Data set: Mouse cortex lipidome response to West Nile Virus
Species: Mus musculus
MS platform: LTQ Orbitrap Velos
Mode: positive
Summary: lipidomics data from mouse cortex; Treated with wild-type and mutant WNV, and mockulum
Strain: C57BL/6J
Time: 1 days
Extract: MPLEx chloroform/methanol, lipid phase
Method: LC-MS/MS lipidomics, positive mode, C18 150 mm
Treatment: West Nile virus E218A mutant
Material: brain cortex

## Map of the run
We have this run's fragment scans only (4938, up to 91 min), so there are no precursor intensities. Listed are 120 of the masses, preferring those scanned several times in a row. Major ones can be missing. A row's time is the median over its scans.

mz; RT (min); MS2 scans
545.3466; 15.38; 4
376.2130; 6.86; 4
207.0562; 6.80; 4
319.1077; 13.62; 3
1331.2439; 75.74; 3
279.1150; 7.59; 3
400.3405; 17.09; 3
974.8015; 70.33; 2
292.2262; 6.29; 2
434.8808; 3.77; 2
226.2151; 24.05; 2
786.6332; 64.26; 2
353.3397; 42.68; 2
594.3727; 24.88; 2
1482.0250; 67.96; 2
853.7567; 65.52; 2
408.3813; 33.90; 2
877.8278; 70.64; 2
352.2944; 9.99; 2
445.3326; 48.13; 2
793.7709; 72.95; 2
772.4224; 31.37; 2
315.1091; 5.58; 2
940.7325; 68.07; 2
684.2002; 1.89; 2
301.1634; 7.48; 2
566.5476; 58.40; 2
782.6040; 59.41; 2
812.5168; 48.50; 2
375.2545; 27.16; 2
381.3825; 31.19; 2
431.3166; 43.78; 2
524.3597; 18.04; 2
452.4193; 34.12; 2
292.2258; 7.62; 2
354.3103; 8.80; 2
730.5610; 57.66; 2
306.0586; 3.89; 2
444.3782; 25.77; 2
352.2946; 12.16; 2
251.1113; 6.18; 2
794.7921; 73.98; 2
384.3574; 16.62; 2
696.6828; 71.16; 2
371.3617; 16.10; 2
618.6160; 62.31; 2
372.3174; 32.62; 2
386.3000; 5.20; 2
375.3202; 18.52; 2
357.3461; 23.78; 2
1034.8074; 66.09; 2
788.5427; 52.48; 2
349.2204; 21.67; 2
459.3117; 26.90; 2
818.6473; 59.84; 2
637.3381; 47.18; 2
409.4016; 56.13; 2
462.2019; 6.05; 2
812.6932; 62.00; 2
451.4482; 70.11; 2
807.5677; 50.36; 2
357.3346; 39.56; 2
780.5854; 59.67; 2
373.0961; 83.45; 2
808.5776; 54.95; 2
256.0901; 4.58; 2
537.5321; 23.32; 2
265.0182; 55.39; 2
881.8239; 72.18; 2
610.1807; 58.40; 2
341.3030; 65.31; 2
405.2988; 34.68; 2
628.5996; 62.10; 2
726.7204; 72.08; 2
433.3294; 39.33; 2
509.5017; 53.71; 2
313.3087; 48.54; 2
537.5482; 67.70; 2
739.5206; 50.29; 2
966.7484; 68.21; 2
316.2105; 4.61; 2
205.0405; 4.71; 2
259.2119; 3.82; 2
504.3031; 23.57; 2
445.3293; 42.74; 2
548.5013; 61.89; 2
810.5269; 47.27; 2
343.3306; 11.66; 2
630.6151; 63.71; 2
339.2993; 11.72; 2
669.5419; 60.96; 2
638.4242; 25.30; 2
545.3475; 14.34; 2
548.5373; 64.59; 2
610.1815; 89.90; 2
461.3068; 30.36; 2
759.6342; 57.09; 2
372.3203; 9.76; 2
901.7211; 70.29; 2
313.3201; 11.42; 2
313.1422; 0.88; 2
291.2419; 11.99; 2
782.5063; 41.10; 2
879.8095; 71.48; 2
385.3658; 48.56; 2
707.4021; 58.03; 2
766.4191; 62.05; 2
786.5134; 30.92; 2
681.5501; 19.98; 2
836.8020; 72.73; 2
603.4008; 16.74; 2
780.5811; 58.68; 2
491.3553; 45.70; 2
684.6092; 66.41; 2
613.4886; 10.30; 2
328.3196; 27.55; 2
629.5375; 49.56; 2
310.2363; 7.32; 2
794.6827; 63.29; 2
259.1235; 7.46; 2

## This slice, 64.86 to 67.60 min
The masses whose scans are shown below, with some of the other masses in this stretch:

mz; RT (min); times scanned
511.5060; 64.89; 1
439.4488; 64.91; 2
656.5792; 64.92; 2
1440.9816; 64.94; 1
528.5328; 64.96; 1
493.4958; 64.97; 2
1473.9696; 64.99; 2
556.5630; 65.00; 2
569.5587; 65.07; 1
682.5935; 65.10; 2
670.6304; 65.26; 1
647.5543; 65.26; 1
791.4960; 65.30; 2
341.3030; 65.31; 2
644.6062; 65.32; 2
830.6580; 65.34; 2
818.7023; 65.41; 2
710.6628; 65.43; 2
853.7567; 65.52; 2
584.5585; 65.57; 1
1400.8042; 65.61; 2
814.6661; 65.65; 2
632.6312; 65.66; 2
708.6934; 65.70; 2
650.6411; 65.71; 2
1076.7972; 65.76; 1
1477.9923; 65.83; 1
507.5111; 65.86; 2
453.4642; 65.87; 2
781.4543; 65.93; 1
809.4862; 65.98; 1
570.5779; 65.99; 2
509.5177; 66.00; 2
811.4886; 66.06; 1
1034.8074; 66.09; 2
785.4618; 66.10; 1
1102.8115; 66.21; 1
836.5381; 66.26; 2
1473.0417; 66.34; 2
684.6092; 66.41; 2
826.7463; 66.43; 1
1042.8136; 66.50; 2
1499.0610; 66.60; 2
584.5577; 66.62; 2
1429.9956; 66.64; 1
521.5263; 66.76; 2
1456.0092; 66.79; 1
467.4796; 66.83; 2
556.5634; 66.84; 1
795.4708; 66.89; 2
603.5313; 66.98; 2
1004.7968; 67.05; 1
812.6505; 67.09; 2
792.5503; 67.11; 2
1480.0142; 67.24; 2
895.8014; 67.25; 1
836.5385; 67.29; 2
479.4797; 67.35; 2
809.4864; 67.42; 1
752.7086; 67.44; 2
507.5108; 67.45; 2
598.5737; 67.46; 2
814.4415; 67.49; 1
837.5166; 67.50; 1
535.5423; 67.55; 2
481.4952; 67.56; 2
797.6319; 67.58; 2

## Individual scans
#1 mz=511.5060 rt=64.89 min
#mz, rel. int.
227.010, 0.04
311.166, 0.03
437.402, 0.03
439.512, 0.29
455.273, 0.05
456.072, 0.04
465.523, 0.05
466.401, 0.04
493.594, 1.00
Ion formula probably C33H67O3+. A better scan would help confirm this. Much of the strong signal is not assigned to this ion.

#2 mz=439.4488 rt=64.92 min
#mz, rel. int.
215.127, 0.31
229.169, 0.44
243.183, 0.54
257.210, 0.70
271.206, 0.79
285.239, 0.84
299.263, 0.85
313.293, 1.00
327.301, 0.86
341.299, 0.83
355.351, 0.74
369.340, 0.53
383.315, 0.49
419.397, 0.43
The ion is C29H59O2+. A better scan would help confirm this. Much of the strong signal is not assigned to this ion.

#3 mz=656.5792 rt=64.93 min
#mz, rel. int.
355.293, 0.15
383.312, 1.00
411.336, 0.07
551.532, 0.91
Ion formula probably C39H78NO6+. Much of the strong signal is not assigned to this ion.

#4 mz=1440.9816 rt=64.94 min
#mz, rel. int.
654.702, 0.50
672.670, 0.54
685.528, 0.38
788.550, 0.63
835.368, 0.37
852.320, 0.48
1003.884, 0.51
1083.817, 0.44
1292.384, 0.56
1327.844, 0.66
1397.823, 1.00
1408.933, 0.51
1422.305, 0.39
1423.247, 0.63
Ion formula probably C79H144NO17P2+.

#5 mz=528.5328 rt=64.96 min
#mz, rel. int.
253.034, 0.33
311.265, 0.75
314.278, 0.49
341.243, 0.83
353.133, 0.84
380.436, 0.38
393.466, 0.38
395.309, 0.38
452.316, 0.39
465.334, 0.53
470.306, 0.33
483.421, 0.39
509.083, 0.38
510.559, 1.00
Ion formula probably C33H70NO3+. A better scan would help confirm this. Much of the strong signal is not assigned to this ion.

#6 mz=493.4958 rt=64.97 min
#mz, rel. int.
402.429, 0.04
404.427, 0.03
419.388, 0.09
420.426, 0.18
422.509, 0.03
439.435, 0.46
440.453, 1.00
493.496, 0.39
Ion formula probably C33H65O2+. Another ion of the same compound would help confirm this. Much of the strong signal is not assigned to this ion.

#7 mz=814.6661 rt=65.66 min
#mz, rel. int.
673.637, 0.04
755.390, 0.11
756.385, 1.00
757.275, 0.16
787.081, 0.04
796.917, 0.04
Ion formula probably C54H88NO4+. A better scan would help confirm this. Much of the strong signal is not assigned to this ion.

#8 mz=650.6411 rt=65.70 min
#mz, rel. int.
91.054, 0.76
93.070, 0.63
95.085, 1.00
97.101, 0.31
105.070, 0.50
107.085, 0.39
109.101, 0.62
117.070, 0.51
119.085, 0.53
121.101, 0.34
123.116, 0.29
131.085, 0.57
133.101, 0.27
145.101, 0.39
Ion formula probably C42H84NO3+. Another ion of the same compound would help confirm this. (p = 0.69).
Assigned peaks: 91.054: C7H7+ | 93.070: C7H9+ | 95.085: C7H11+ | 97.101: C7H13+ | 105.070: C8H9+ | 107.085: C8H11+ | 109.101: C8H13+ | 117.070: C9H9+ | 119.085: C9H11+ | 121.101: C9H13+ | 123.116: C9H15+ | 131.085: C10H11+ | 133.101: C10H13+ | 145.101: C11H13+

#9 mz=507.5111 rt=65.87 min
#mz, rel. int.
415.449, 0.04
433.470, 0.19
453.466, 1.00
Ion formula probably C34H67O2+. A better scan would help confirm this. (p = 0.71).
Assigned peaks: 453.466: C30H61O2+ (loss of C4H6)

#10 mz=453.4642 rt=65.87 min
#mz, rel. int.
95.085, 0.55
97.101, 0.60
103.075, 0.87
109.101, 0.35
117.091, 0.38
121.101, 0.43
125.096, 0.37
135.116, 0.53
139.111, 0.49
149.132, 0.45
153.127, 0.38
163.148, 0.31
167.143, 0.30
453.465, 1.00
Ion formula probably C30H61O2+. (p = 0.81).
Assigned peaks: 95.085: C7H11+ | 97.101: C7H13+ | 103.075: C5H11O2+ | 109.101: C8H13+ | 117.091: C6H13O2+ | 121.101: C9H13+ | 125.096: C8H13O+ | 135.116: C10H15+ | 139.111: C9H15O+ | 149.132: C11H17+ | 153.127: C10H17O+ | 163.148: C12H19+ | 167.143: C11H19O+ | 453.465: C30H61O2+ precursor

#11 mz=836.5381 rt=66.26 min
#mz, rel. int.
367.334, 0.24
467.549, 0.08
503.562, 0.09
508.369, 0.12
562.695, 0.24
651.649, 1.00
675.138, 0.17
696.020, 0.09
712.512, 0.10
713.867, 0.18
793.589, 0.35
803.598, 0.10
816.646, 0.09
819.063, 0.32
The ion is C46H79NO10P+. A better scan would help confirm this.

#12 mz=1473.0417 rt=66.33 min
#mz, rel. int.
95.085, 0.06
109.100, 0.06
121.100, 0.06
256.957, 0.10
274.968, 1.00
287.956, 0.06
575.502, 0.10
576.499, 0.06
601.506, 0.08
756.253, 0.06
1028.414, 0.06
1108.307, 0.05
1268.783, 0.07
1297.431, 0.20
Ion formula probably C81H152NO17P2+. Another ion of the same compound would help confirm this. (p = 0.78).
Assigned peaks: 95.085: C7H11+ | 109.100: C8H13+ | 256.957: C4H4NO10P+•

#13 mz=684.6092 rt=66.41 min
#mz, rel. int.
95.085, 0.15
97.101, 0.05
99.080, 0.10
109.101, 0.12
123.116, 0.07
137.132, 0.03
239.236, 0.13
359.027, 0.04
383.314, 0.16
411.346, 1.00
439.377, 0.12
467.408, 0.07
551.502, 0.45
triacylglycerol; TG 38:0; C41H78O6; [M+NH4]+.
Assigned peaks: 95.085: C7H11+ | 97.101: C7H13+ | 99.080: C6H11O+ | 109.101: C8H13+ | 123.116: C9H15+ | 239.236: C16H31O+ | 383.314: C23H43O4+ | 411.346: C25H47O4+ | 439.377: C27H51O4+ | 467.408: C29H55O4+ | 551.502: C35H67O4+ (loss of C6H15NO2)

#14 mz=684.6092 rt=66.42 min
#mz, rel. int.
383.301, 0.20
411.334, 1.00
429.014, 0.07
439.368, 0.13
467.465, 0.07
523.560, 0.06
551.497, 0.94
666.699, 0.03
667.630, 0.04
The ion is C41H82NO6+. A better scan would help confirm this. (p = 0.98)

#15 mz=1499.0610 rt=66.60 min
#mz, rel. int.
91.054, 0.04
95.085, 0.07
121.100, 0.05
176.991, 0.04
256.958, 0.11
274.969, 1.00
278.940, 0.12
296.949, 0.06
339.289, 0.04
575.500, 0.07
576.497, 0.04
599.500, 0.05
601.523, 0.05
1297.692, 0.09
Ion formula probably C83H154NO17P2+. A better scan would help confirm this. (p = 0.72).
Assigned peaks: 91.054: C7H7+ | 95.085: C7H11+ | 121.100: C9H13+ | 339.289: C21H39O3+

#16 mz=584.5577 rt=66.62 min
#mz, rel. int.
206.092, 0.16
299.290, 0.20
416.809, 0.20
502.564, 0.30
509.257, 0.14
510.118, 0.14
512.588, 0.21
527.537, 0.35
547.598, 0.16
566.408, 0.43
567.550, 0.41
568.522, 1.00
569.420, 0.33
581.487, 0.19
Ion formula probably C36H74NO4+.

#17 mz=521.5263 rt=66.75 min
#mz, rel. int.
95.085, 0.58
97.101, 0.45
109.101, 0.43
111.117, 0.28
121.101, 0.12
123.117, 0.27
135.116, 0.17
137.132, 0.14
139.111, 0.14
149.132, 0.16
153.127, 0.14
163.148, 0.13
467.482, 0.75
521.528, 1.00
Likely inorganic or metal-containing ion. A better scan would help confirm this. (p = 0.78)

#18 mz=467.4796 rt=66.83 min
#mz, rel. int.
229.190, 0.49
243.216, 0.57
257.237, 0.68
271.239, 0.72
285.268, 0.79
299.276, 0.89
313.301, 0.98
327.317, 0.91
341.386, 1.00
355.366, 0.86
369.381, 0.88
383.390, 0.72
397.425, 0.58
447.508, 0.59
Ion formula probably C31H63O2+. A better scan would help confirm this. Much of the strong signal is not assigned to this ion.

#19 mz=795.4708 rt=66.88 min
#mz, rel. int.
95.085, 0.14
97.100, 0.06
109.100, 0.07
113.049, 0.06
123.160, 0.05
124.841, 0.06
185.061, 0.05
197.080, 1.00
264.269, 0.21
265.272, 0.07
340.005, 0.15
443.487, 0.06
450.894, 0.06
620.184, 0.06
Fragments with one fitting formula: 109.100 C8H13+, 97.100 C7H13+, 95.085 C7H11+.

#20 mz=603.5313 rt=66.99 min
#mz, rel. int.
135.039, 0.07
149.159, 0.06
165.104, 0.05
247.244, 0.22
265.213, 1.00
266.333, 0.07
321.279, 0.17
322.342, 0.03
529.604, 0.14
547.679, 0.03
The ion is C39H71O4+. A better scan would help confirm this.

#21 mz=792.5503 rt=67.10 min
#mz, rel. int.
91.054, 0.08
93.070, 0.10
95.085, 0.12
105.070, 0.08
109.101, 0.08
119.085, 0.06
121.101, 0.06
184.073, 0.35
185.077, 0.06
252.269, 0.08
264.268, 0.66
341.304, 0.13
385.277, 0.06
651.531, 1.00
The ion is C45H79NO8P+. (p = 1.00).
Assigned peaks: 91.054: C7H7+ | 93.070: C7H9+ | 95.085: C7H11+ | 105.070: C8H9+ | 109.101: C8H13+ | 119.085: C9H11+ | 121.101: C9H13+ | 184.073: C5H15NO4P+ | 252.269: C17H34N+ | 264.268: C18H34N+ | 341.304: C21H41O3+

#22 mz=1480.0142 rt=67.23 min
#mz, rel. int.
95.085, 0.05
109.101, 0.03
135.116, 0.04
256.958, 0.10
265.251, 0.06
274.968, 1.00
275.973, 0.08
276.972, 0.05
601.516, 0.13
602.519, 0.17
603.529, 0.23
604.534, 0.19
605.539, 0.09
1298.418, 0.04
Ion formula probably C81H150NaO17P2+. (p = 0.80). Class: Glycerophospholipids. A better scan would help confirm this.
Assigned peaks: 95.085: C7H11+ | 256.958: C3H8NaO8P2+ | 265.251: C18H33O+ | 274.968: C3H10NaO9P2+

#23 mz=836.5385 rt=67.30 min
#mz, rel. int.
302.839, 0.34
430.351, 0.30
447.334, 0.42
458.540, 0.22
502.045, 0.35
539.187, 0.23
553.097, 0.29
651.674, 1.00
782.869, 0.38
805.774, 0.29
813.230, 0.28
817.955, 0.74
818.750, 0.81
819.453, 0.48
The ion is C46H79NO10P+. A better scan would help confirm this.

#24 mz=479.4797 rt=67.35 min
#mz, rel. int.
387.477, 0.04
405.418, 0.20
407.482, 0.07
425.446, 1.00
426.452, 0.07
Ion formula probably C32H63O2+. A better scan would help confirm this.

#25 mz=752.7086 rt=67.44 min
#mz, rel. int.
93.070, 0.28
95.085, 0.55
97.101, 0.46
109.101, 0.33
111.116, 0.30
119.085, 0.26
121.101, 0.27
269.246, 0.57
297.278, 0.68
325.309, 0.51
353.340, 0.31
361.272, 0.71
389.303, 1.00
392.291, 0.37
Ion formula probably C47H94NO5+. A better scan would help confirm this. (p = 0.75).
Assigned peaks: 93.070: C7H9+ | 95.085: C7H11+ | 97.101: C7H13+ | 109.101: C8H13+ | 111.116: C8H15+ | 119.085: C9H11+ | 121.101: C9H13+ | 269.246: C17H33O2+ | 297.278: C19H37O2+ | 325.309: C21H41O2+ | 353.340: C23H45O2+ | 361.272: C23H37O3+ | 389.303: C25H41O3+

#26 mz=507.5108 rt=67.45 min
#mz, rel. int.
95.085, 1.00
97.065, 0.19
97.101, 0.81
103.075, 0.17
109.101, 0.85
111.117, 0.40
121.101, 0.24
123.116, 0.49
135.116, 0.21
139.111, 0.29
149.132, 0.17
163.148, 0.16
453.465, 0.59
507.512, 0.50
Ion formula probably C34H67O2+. (p = 0.78).
Assigned peaks: 95.085: C7H11+ | 97.065: C6H9O+ | 97.101: C7H13+ | 103.075: C5H11O2+ | 109.101: C8H13+ | 111.117: C8H15+ | 121.101: C9H13+ | 123.116: C9H15+ | 135.116: C10H15+ | 139.111: C9H15O+ | 149.132: C11H17+ | 163.148: C12H19+ | 453.465: C30H61O2+ (loss of C4H6) | 507.512: C34H67O2+ precursor

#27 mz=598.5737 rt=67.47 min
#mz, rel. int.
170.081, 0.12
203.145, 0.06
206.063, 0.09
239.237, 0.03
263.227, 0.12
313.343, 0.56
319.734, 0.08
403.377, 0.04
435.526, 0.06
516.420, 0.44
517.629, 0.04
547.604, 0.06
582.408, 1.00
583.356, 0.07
Ion formula probably C37H76NO4+. Much of the strong signal is not assigned to this ion.

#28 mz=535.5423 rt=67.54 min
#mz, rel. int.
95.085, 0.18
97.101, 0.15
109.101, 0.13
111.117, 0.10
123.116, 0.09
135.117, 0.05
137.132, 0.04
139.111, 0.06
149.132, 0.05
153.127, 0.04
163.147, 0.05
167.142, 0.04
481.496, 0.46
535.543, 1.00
Ion formula probably C36H71O2+. Another ion of the same compound would help confirm this. (p = 0.77).
Assigned peaks: 95.085: C7H11+ | 97.101: C7H13+ | 109.101: C8H13+ | 111.117: C8H15+ | 123.116: C9H15+ | 135.117: C10H15+ | 137.132: C10H17+ | 139.111: C9H15O+ | 149.132: C11H17+ | 153.127: C10H17O+ | 163.147: C12H19+ | 167.142: C11H19O+ | 481.496: C32H65O2+ (loss of C4H6) | 535.543: C36H71O2+ precursor

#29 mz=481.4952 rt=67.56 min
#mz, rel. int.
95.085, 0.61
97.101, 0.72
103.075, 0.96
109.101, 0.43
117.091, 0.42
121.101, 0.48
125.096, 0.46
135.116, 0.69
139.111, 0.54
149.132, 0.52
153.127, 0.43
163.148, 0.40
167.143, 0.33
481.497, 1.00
[M+H]+ of C32H64O2; a weak lead is Methyl hentriacontanoate, CCCCCCCCCCCCCCCCCCCCCCCCCCCCCCC(=O)OC or something close to it. (p = 0.51). Class: Fatty Acyls.
Assigned peaks: 95.085: C7H11+ | 97.101: C7H13+ | 103.075: C5H11O2+ | 109.101: C8H13+ | 117.091: C6H13O2+ | 121.101: C9H13+ | 125.096: C8H13O+ | 135.116: C10H15+ | 139.111: C9H15O+ | 149.132: C11H17+ | 153.127: C10H17O+ | 163.148: C12H19+ | 167.143: C11H19O+ | 481.497: C32H65O2+ precursor
Candidates for C32H64O2 [M+H]+, with the chance of each: Methyl hentriacontanoate, CCCCCCCCCCCCCCCCCCCCCCCCCCCCCCC(=O)OC 21% | ethyl triacontanoate, CCCCCCCCCCCCCCCCCCCCCCCCCCCCCC(=O)OCC 5% | hexyl hexacosanoate, CCCCCCCCCCCCCCCCCCCCCCCCCC(=O)OCCCCCC 4% | something else 70%

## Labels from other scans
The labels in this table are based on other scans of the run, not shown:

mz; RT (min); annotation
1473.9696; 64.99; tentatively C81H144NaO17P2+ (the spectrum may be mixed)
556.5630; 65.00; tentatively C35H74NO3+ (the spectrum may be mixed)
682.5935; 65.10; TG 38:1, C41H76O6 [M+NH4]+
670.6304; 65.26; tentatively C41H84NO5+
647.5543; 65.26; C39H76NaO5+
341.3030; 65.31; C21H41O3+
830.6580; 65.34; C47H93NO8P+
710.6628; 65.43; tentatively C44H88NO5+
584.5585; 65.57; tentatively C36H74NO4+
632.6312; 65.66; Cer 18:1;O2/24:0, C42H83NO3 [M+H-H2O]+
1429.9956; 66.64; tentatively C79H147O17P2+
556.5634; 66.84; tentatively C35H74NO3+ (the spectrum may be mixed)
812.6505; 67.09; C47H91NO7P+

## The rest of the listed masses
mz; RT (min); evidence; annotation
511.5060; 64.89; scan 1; tentatively C33H67O3+ (the spectrum may be mixed)
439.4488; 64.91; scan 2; probably C29H59O2+ (the spectrum may be mixed)
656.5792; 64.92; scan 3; tentatively C39H78NO6+ (the spectrum may be mixed)
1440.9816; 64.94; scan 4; tentatively C79H144NO17P2+
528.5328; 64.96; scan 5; tentatively C33H70NO3+ (the spectrum may be mixed)
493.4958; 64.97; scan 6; tentatively C33H65O2+ (the spectrum may be mixed)
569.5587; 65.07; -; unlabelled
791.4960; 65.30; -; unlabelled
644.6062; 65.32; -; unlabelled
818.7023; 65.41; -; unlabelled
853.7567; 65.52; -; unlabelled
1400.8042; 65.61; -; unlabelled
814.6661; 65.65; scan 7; tentatively C54H88NO4+ (the spectrum may be mixed)
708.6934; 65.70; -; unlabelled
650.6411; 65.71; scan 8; tentatively C42H84NO3+
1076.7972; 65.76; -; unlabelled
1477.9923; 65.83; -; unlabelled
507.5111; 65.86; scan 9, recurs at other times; tentatively C34H67O2+ (perhaps background, or a peak's tail)
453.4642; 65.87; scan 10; tentatively C30H61O2+
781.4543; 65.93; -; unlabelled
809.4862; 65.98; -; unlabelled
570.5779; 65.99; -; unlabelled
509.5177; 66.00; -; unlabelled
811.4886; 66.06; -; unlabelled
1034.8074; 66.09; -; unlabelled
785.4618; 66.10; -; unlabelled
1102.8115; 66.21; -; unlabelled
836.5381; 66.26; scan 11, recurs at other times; probably C46H79NO10P+ (perhaps background, or a peak's tail)
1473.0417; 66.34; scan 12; tentatively C81H152NO17P2+
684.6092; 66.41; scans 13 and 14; TG 38:0, C41H78O6 [M+NH4]+
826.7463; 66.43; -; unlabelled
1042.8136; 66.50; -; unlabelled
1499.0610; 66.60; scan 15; tentatively C83H154NO17P2+
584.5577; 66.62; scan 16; tentatively C36H74NO4+
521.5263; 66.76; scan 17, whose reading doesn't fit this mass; unlabelled
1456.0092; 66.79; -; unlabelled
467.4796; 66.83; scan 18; tentatively C31H63O2+ (the spectrum may be mixed)
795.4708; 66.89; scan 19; unlabelled
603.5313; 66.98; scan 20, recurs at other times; probably C39H71O4+ (perhaps background, or a peak's tail)
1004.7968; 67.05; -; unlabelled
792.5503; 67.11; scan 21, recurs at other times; C45H79NO8P+ (perhaps background, or a peak's tail)
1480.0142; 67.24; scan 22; tentatively C81H150NaO17P2+
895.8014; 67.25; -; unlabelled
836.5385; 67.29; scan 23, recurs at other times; probably C46H79NO10P+ (perhaps background, or a peak's tail)
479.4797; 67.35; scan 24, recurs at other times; tentatively C32H63O2+ (perhaps background, or a peak's tail)
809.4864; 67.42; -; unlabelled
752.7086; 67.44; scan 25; tentatively C47H94NO5+
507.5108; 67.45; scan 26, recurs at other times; tentatively C34H67O2+ (perhaps background, or a peak's tail)
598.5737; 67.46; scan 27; tentatively C37H76NO4+ (the spectrum may be mixed)
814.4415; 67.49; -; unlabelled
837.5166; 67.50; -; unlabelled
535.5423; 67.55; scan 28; tentatively C36H71O2+
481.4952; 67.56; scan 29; tentatively Methyl hentriacontanoate or an isomer, C32H64O2 [M+H]+
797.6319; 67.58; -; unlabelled